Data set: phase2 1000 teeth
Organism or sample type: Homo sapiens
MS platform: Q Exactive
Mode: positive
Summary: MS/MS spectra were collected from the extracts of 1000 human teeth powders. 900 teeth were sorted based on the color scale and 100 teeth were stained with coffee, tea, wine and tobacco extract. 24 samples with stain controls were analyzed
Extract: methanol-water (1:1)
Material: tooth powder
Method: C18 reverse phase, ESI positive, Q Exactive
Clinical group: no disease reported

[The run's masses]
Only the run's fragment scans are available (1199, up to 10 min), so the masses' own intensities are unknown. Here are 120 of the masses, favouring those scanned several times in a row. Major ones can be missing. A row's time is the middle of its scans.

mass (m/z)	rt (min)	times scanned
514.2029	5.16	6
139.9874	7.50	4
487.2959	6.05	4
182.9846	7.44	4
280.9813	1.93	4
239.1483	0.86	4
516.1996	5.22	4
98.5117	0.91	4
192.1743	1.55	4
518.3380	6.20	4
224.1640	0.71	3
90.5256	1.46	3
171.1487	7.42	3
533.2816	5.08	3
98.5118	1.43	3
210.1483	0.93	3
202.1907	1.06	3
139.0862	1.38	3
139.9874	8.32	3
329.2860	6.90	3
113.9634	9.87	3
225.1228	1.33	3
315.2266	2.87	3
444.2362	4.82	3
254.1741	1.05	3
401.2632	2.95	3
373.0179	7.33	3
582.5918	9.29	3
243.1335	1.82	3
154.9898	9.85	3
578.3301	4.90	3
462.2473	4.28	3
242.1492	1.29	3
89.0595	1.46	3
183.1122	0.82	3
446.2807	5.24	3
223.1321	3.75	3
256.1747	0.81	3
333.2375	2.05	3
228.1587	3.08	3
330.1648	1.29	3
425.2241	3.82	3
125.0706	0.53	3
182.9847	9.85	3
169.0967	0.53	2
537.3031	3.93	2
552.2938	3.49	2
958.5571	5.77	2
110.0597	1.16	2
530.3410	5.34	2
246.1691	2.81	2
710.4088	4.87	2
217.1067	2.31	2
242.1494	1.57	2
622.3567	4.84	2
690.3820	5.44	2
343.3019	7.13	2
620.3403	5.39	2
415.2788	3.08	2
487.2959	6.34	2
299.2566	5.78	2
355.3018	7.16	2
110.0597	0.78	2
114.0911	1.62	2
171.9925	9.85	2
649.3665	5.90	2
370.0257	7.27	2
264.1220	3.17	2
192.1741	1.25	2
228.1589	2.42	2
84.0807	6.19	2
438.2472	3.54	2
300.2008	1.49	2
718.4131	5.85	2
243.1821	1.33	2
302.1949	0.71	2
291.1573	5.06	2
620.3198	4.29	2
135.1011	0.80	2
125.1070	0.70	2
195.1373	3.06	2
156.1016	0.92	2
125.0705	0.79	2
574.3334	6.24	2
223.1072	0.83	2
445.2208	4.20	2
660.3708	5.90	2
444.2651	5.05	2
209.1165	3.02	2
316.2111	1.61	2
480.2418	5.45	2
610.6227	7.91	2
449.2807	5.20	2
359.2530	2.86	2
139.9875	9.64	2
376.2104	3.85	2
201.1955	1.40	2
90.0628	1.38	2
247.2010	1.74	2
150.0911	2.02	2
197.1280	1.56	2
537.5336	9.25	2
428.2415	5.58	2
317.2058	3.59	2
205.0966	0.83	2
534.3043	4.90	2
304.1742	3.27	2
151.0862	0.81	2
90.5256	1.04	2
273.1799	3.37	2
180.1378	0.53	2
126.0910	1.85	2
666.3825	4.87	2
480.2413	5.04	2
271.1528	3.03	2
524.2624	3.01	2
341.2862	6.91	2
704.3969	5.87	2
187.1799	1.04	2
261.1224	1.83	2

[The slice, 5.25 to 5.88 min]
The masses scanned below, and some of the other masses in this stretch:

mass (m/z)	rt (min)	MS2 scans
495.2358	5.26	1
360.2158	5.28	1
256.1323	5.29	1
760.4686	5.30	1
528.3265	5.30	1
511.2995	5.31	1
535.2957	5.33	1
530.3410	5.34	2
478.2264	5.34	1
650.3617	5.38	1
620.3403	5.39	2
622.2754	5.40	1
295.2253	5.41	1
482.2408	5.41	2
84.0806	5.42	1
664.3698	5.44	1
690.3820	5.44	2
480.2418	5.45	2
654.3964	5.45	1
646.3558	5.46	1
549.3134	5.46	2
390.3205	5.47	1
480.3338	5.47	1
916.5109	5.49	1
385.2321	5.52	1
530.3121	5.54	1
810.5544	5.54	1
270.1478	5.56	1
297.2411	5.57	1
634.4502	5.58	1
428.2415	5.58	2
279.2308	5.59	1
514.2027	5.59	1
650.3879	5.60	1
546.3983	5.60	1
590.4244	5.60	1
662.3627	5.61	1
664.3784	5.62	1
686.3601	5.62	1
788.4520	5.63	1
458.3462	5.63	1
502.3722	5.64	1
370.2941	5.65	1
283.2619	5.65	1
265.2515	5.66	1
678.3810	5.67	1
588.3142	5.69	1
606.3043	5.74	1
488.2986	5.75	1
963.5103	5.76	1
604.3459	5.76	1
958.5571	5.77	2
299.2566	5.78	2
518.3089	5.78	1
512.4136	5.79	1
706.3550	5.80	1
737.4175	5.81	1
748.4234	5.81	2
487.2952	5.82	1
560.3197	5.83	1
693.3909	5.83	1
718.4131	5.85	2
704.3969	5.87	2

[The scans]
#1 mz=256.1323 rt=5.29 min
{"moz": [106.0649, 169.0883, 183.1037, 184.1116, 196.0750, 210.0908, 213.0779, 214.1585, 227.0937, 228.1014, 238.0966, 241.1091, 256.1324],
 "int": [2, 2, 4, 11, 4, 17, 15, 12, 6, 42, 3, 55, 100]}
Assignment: [M+H]+ of C16H17NO2; best candidate, uncertain: ethyl 4-(N-methylanilino)benzoate, CCOC(=O)c1ccc(N(C)c2ccccc2)cc1.
Fragment ions: 184.1116 C13H14N+ | 196.0750 C13H10NO+ | 210.0908 C14H12NO+ | 213.0779 C13H11NO2+• | 227.0937 C14H13NO2+• | 228.1014 C14H14NO2+ | 241.1091 C15H15NO2+• | 256.1324 C16H18NO2+ precursor
Candidates for C16H17NO2 [M+H]+, with the chance of each: 60% ethyl 4-(N-methylanilino)benzoate, CCOC(=O)c1ccc(N(C)c2ccccc2)cc1 | 40% none of these

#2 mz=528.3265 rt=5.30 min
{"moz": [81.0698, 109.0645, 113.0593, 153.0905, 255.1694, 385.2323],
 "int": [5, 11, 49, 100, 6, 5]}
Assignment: Ranked ion formulas (unconfirmed): C26H46N3O8+, score 0.58. The first would be C26H45N3O8 as [M+H]+. Under C26H46N3O8+: assigned product ions: 385.2323 C19H33N2O6+, 255.1694 C13H23N2O3+, 153.0905 C9H13O2+, 113.0593 C6H9O2+, 109.0645 C7H9O+, 81.0698 C6H9+. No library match.

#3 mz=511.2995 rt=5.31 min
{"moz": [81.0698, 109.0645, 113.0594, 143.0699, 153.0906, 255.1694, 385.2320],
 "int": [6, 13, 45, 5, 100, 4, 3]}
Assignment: Fragments with one fitting formula: 113.0594 C6H9O2+, 109.0645 C7H9O+, 81.0698 C6H9+. No formula scored well. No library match.

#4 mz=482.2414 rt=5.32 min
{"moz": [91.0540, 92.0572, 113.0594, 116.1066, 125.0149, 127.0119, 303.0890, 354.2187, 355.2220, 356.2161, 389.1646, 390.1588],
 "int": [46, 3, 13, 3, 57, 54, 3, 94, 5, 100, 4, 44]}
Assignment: Fragments with one fitting formula: 113.0594 C6H9O2+, 91.0540 C7H7+. Possible markers: 91.0540 (benzyl or tropylium). No formula scored well. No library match.

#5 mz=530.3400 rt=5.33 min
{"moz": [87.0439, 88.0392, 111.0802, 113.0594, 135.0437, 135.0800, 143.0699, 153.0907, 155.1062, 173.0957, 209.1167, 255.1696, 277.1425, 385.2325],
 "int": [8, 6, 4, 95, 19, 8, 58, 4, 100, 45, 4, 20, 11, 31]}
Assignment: Ion formula probably C26H48N3O8+. This scan alone may not settle the call.
Fragment ions: 87.0439 C4H7O2+ | 88.0392 C3H6NO2+ | 113.0594 C6H9O2+ | 135.0437 C8H7O2+ | 135.0800 C9H11O+ | 143.0699 C7H11O3+ | 155.1062 C9H15O2+ | 173.0957 C12H13O+ | 209.1167 C12H17O3+ | 255.1696 C13H23N2O3+ | 277.1425 C16H21O4+ | 385.2325 C19H33N2O6+

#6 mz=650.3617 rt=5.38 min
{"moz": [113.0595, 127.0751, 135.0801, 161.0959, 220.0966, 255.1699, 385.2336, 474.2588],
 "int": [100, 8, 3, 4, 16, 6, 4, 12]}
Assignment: Fragments with one fitting formula: 127.0751 C7H11O2+, 113.0595 C6H9O2+. Ranked ion formulas (unconfirmed): C33H52N3O10+, score 0.11. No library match.

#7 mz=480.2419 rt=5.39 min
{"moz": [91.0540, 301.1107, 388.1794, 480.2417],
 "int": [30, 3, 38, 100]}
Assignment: Fragments with one fitting formula: 91.0540 C7H7+. Possible markers: 91.0540 (benzyl or tropylium). Ranked ion formulas (unconfirmed): C25H38NO6S+, score 0.09. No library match.

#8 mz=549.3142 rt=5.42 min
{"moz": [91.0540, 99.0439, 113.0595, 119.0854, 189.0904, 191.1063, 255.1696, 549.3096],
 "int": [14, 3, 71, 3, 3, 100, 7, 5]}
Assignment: Fragments with one fitting formula: 113.0595 C6H9O2+, 91.0540 C7H7+. Ranked ion formulas (unconfirmed): C29H45N2O8+, score 0.41. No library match.

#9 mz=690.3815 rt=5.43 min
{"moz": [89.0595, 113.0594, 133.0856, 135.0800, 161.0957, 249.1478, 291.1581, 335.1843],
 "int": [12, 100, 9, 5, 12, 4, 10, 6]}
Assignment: Tentatively C=C(C)C(=O)OCCOCCOCCOCCOc1ccc(C(C)(C)c2ccc(OCCOCCOCCOC(=O)C(=C)C)cc2)cc1 or a related isomer (C37H52O11, [M+NH4]+). Class: Benzene and substituted derivatives.
Fragment ions: 113.0594 C6H9O2+ | 135.0800 C9H11O+ | 161.0957 C11H13O+ | 291.1581 C17H23O4+ | 335.1843 C19H27O5+
Candidates for C37H52O11 [M+NH4]+, with the chance of each: 31% C=C(C)C(=O)OCCOCCOCCOCCOc1ccc(C(C)(C)c2ccc(OCCOCCOCCOC(=O)C(=C)C)cc2)cc1 | 69% none of these

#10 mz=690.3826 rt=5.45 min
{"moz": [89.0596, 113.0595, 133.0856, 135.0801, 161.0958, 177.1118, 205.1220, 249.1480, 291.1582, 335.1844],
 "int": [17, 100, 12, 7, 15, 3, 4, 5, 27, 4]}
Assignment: Tentatively C=C(C)C(=O)OCCOCCOCCOCCOc1ccc(C(C)(C)c2ccc(OCCOCCOCCOC(=O)C(=C)C)cc2)cc1 or a related isomer (C37H52O11, [M+NH4]+).
Fragment ions: 113.0595 C6H9O2+ | 135.0801 C9H11O+ | 161.0958 C11H13O+ | 249.1480 C15H21O3+ | 291.1582 C17H23O4+
Candidates for C37H52O11 [M+NH4]+, with the chance of each: 31% C=C(C)C(=O)OCCOCCOCCOCCOc1ccc(C(C)(C)c2ccc(OCCOCCOCCOC(=O)C(=C)C)cc2)cc1 | 69% none of these

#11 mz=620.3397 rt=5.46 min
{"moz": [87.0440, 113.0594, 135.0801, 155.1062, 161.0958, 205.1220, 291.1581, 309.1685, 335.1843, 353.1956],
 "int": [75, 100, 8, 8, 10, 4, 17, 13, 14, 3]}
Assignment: Likely formula C33H46O10 ([M+NH4]+, ion C33H50NO10+). Class: Benzene and substituted derivatives.
Fragment ions: 87.0440 C4H7O2+ | 113.0594 C6H9O2+ | 135.0801 C9H11O+ | 155.1062 C9H15O2+ | 161.0958 C11H13O+ | 291.1581 C17H23O4+ | 309.1685 C17H25O5+ | 335.1843 C19H27O5+

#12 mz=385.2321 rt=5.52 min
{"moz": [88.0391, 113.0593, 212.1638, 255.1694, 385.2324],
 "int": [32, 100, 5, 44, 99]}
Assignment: Tentatively C=C(C)C(=O)OCCOC(=O)NC1CC(C)(C)CC(C)(CNC(=O)OC)C1 or a related isomer (C19H32N2O6, [M+H]+).
Fragment ions: 88.0391 C3H6NO2+ | 113.0593 C6H9O2+ | 212.1638 C12H22NO2+ | 255.1694 C13H23N2O3+ | 385.2324 C19H33N2O6+ precursor
Candidates for C19H32N2O6 [M+H]+, with the chance of each: 41% C=C(C)C(=O)OCCOC(=O)NC1CC(C)(C)CC(C)(CNC(=O)OC)C1 | 8% C=C(C)C(=O)OCCOC(=O)NCC1(C)CC(NC(=O)OC)CC(C)(C)C1 (in silico) | 51% none of these

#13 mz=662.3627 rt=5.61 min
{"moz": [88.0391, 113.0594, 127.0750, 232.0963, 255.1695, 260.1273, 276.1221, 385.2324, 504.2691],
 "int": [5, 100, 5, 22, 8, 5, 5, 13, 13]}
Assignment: Fragments with one fitting formula: 113.0594 C6H9O2+, 88.0391 C3H6NO2+. Ranked ion formulas (unconfirmed): C34H52N3O10+, score 0.18. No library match.

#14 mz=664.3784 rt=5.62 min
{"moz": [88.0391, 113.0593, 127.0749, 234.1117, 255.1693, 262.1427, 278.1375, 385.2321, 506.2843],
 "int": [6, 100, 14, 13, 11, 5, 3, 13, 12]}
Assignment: Fragments with one fitting formula: 127.0749 C7H11O2+, 113.0593 C6H9O2+, 88.0391 C3H6NO2+. Ranked ion formulas (unconfirmed): C34H54N3O10+, score 0.25. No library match.

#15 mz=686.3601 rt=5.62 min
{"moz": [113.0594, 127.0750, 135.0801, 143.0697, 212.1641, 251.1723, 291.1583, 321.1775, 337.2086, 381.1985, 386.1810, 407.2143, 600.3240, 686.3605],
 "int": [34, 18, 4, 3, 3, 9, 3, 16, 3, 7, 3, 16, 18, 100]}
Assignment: Ranked ion formulas (unconfirmed): C34H53N3NaO10+, score 0.61. The first would be C34H53N3O10 as [M+Na]+. Under C34H53N3NaO10+: fragments: 407.2143 C19H32N2NaO6+, 386.1810 C18H28NO8+, 381.1985 C17H30N2NaO6+, 337.2086 C16H30N2NaO4+, 321.1775 C15H26N2NaO4+, 291.1583 C17H23O4+, 251.1723 C12H24N2NaO2+, 212.1641 C12H22NO2+, 143.0697 C7H11O3+, 135.0801 C9H11O+, 127.0750 C7H11O2+, 113.0594 C6H9O2+. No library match.

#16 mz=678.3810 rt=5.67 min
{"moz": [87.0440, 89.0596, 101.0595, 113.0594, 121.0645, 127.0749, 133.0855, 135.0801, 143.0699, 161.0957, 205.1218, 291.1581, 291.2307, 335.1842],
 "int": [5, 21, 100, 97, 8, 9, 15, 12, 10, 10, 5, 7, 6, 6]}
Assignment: Likely formula C36H52O11 ([M+NH4]+, ion C36H56NO11+).
Fragment ions: 87.0440 C4H7O2+ | 89.0596 C4H9O2+ | 101.0595 C5H9O2+ | 113.0594 C6H9O2+ | 121.0645 C8H9O+ | 127.0749 C7H11O2+ | 133.0855 C6H13O3+ | 135.0801 C9H11O+ | 143.0699 C7H11O3+ | 161.0957 C11H13O+ | 205.1218 C13H17O2+ | 291.1581 C17H23O4+ | 291.2307 C19H31O2+ | 335.1842 C19H27O5+

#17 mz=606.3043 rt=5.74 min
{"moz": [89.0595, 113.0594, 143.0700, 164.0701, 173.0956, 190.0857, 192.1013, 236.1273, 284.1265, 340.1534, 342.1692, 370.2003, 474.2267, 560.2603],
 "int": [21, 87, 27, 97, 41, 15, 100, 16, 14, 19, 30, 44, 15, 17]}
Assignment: Ranked ion formulas (unconfirmed): C35H44NO8+, score 0.55. Under C35H44NO8+: assigned ions: 474.2267 C29H32NO5+, 370.2003 C22H28NO4+, 342.1692 C20H24NO4+, 340.1534 C20H22NO4+, 284.1265 C17H18NO3+, 236.1273 C13H18NO3+, 192.1013 C11H14NO2+, 190.0857 C11H12NO2+, 173.0956 C12H13O+, 164.0701 C9H10NO2+, 143.0700 C7H11O3+, 113.0594 C6H9O2+. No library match.

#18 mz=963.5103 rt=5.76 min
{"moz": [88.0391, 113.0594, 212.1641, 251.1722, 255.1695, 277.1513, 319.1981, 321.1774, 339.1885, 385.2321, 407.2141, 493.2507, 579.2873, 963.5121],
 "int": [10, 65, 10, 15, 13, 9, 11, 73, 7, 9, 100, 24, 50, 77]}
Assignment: Fragments with one fitting formula: 113.0594 C6H9O2+, 88.0391 C3H6NO2+. No formula scored well. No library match.

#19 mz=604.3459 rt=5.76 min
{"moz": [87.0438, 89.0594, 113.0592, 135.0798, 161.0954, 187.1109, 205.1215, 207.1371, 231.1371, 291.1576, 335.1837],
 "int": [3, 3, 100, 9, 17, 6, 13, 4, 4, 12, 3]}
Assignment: Ion formula probably C33H50NO9+. Another ion of the same compound would help confirm this.
Fragment ions: 113.0592 C6H9O2+ | 135.0798 C9H11O+ | 161.0954 C11H13O+ | 187.1109 C13H15O+ | 205.1215 C13H17O2+ | 291.1576 C17H23O4+

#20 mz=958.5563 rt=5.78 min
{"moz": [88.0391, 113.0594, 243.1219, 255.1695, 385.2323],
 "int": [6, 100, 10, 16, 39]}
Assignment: Fragments with one fitting formula: 113.0594 C6H9O2+, 88.0391 C3H6NO2+. No formula scored well. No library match.

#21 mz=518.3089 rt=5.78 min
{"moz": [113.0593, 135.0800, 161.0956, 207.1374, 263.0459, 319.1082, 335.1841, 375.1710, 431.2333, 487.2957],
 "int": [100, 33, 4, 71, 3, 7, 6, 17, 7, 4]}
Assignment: Ranked ion formulas (unconfirmed): C29H44NO7+, score 0.65. Under C29H44NO7+: assigned ions: 335.1841 C19H27O5+, 207.1374 C13H19O2+, 161.0956 C11H13O+, 135.0800 C9H11O+, 113.0593 C6H9O2+. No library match.

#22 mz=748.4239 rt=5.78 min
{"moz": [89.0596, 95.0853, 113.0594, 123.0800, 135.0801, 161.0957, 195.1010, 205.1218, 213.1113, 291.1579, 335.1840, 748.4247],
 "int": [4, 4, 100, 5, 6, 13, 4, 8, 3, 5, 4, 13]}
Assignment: Ranked ion formulas (unconfirmed): C40H62NO12+, score 0.61. Under C40H62NO12+: fragments: 335.1840 C19H27O5+, 291.1579 C17H23O4+, 205.1218 C13H17O2+, 195.1010 C11H15O3+, 161.0957 C11H13O+, 135.0801 C9H11O+, 123.0800 C8H11O+, 113.0594 C6H9O2+. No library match.

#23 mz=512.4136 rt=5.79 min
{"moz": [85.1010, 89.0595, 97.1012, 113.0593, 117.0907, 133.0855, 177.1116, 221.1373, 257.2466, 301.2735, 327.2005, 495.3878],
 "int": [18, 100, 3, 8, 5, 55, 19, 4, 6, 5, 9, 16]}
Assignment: [M+NH4]+ of C26H54O8; probably Dodecylheptaglycol, CCCCCCCCCCCCOCCOCCOCCOCCOCCOCCOCCO or a near isomer.
Fragment ions: 85.1010 C6H13+ | 89.0595 C4H9O2+ | 113.0593 C6H9O2+ | 117.0907 C6H13O2+ | 133.0855 C6H13O3+ | 177.1116 C8H17O4+ | 257.2466 C16H33O2+ | 327.2005 C14H31O8+ | 495.3878 C26H55O8+

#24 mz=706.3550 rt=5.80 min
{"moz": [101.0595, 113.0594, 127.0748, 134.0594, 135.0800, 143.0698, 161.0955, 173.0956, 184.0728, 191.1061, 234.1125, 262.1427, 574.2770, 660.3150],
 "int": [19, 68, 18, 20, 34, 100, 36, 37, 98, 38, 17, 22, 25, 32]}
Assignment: Mass differences fit C2H6O to 660.3150. Fragments with one fitting formula: 143.0698 C7H11O3+, 135.0800 C9H11O+, 127.0748 C7H11O2+, 113.0594 C6H9O2+, 101.0595 C5H9O2+. Ranked ion formulas (unconfirmed): C40H52NO10+, score 0.23; C33H57NO13P+, score 0.21. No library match.

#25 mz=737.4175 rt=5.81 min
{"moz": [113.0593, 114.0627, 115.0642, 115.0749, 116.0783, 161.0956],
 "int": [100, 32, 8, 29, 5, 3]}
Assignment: Fragments with one fitting formula: 115.0749 C6H11O2+, 113.0593 C6H9O2+. No formula scored well. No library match.

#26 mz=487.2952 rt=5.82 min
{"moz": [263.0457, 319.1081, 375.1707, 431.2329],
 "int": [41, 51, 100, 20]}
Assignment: [M+H]+ of C29H43O4P; best candidate, uncertain: CC(C)(C)c1cc2c(c(C(C)(C)C)c1)OP(=O)(O)Oc1c(cc(C(C)(C)C)cc1C(C)(C)C)C2.
Fragment ions: 263.0457 C13H12O4P+ | 319.1081 C17H20O4P+ | 375.1707 C21H28O4P+ | 431.2329 C25H36O4P+
Candidates for C29H43O4P [M+H]+, with the chance of each: 54% CC(C)(C)c1cc2c(c(C(C)(C)C)c1)OP(=O)(O)Oc1c(cc(C(C)(C)C)cc1C(C)(C)C)C2 | 4% CC(C)(C)c1ccc2c(C(C)(C)C)c1Cc1c(C(C)(C)C)ccc(c1C(C)(C)C)OP(=O)(O)O2 | 4% COP1(=O)Oc2c(cc(C(C)(C)C)cc2C(C)(C)C)-c2cc(C(C)(C)C)cc(C(C)(C)C)c2O1 | 4% CC(C)(C)c1cc2c(c(C(C)(C)C)c1)Cc1c(cc(C(C)(C)C)cc1C(C)(C)C)OP(=O)(O)O2 | 34% none of these

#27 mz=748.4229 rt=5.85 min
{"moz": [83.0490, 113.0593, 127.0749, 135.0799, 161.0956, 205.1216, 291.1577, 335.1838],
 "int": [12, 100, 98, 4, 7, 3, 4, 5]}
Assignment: Fragments with one fitting formula: 127.0749 C7H11O2+, 113.0593 C6H9O2+, 83.0490 C5H7O+. Ranked ion formulas (unconfirmed): C40H62NO12+, score 0.38; C33H67NO15P+, score 0.19. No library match.

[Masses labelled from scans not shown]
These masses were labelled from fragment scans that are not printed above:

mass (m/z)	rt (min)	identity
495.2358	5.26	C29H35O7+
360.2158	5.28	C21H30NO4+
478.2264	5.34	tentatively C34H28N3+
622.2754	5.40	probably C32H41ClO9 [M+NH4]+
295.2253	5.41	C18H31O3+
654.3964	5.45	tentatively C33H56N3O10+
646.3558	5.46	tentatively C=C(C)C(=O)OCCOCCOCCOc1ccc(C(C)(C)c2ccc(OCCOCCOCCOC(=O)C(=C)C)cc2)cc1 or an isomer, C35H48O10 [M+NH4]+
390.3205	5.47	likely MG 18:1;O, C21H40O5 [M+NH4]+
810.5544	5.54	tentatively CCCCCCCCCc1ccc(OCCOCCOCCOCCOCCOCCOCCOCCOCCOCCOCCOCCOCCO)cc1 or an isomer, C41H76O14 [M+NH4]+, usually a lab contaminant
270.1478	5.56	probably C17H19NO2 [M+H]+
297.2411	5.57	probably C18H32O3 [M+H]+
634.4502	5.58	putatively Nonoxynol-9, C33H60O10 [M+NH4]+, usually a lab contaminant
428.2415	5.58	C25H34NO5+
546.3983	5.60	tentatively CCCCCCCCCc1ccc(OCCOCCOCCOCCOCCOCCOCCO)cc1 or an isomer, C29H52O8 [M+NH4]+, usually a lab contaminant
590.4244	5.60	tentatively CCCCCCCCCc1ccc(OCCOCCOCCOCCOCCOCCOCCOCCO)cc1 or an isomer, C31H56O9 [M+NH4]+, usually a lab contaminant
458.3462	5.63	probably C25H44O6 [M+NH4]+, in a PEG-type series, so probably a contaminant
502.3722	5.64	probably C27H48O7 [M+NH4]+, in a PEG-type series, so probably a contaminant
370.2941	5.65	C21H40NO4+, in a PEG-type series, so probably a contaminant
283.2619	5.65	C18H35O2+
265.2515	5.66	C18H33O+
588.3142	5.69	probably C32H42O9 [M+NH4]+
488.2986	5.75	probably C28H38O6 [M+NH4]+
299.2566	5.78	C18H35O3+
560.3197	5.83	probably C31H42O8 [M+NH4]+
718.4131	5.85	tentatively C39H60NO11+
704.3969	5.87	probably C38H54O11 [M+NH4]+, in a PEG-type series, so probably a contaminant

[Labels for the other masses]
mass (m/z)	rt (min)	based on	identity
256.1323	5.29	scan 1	tentatively ethyl 4-(N-methylanilino)benzoate, C16H17NO2 [M+H]+
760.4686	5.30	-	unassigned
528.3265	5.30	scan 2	unassigned
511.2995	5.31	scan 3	unassigned
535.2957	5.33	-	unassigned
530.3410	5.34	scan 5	tentatively C26H48N3O8+
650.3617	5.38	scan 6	unassigned
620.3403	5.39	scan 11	probably C33H46O10 [M+NH4]+
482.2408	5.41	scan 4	unassigned
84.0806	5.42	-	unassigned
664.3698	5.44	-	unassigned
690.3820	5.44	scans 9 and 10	tentatively C=C(C)C(=O)OCCOCCOCCOCCOc1ccc(C(C)(C)c2ccc(OCCOCCOCCOC(=O)C(=C)C)cc2)cc1 or an isomer, C37H52O11 [M+NH4]+, usually a lab contaminant
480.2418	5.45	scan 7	unassigned
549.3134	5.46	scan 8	unassigned
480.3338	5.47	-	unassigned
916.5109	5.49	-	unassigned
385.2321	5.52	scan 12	tentatively C=C(C)C(=O)OCCOC(=O)NC1CC(C)(C)CC(C)(CNC(=O)OC)C1 or an isomer, C19H32N2O6 [M+H]+, usually a lab contaminant
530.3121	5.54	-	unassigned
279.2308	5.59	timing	probably [M+H-H2O]+ of the molecule that gives 297.2411 (C18H32O3)
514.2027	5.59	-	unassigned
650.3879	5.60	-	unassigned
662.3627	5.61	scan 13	unassigned
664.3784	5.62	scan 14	unassigned
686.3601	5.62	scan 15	unassigned
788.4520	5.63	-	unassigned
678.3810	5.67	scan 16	probably C36H52O11 [M+NH4]+
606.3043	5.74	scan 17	unassigned
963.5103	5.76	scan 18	unassigned
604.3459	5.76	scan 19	tentatively C33H50NO9+
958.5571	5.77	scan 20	unassigned
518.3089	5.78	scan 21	unassigned
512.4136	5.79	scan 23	likely Dodecylheptaglycol or an isomer, C26H54O8 [M+NH4]+, usually a lab contaminant
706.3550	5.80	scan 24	unassigned
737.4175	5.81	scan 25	unassigned
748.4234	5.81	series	likely a PEG-type polymer or detergent, in a series with steps of C2H4O
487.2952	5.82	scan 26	tentatively CC(C)(C)c1cc2c(c(C(C)(C)C)c1)OP(=O)(O)Oc1c(cc(C(C)(C)C)cc1C(C)(C)C)C2, C29H43O4P [M+H]+, usually a lab contaminant
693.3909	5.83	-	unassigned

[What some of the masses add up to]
- At 5.57 min, 2 masses probably come from one molecule, C18H32O3: 297.2411 [M+H]+ and 279.2308 [M+H-H2O]+.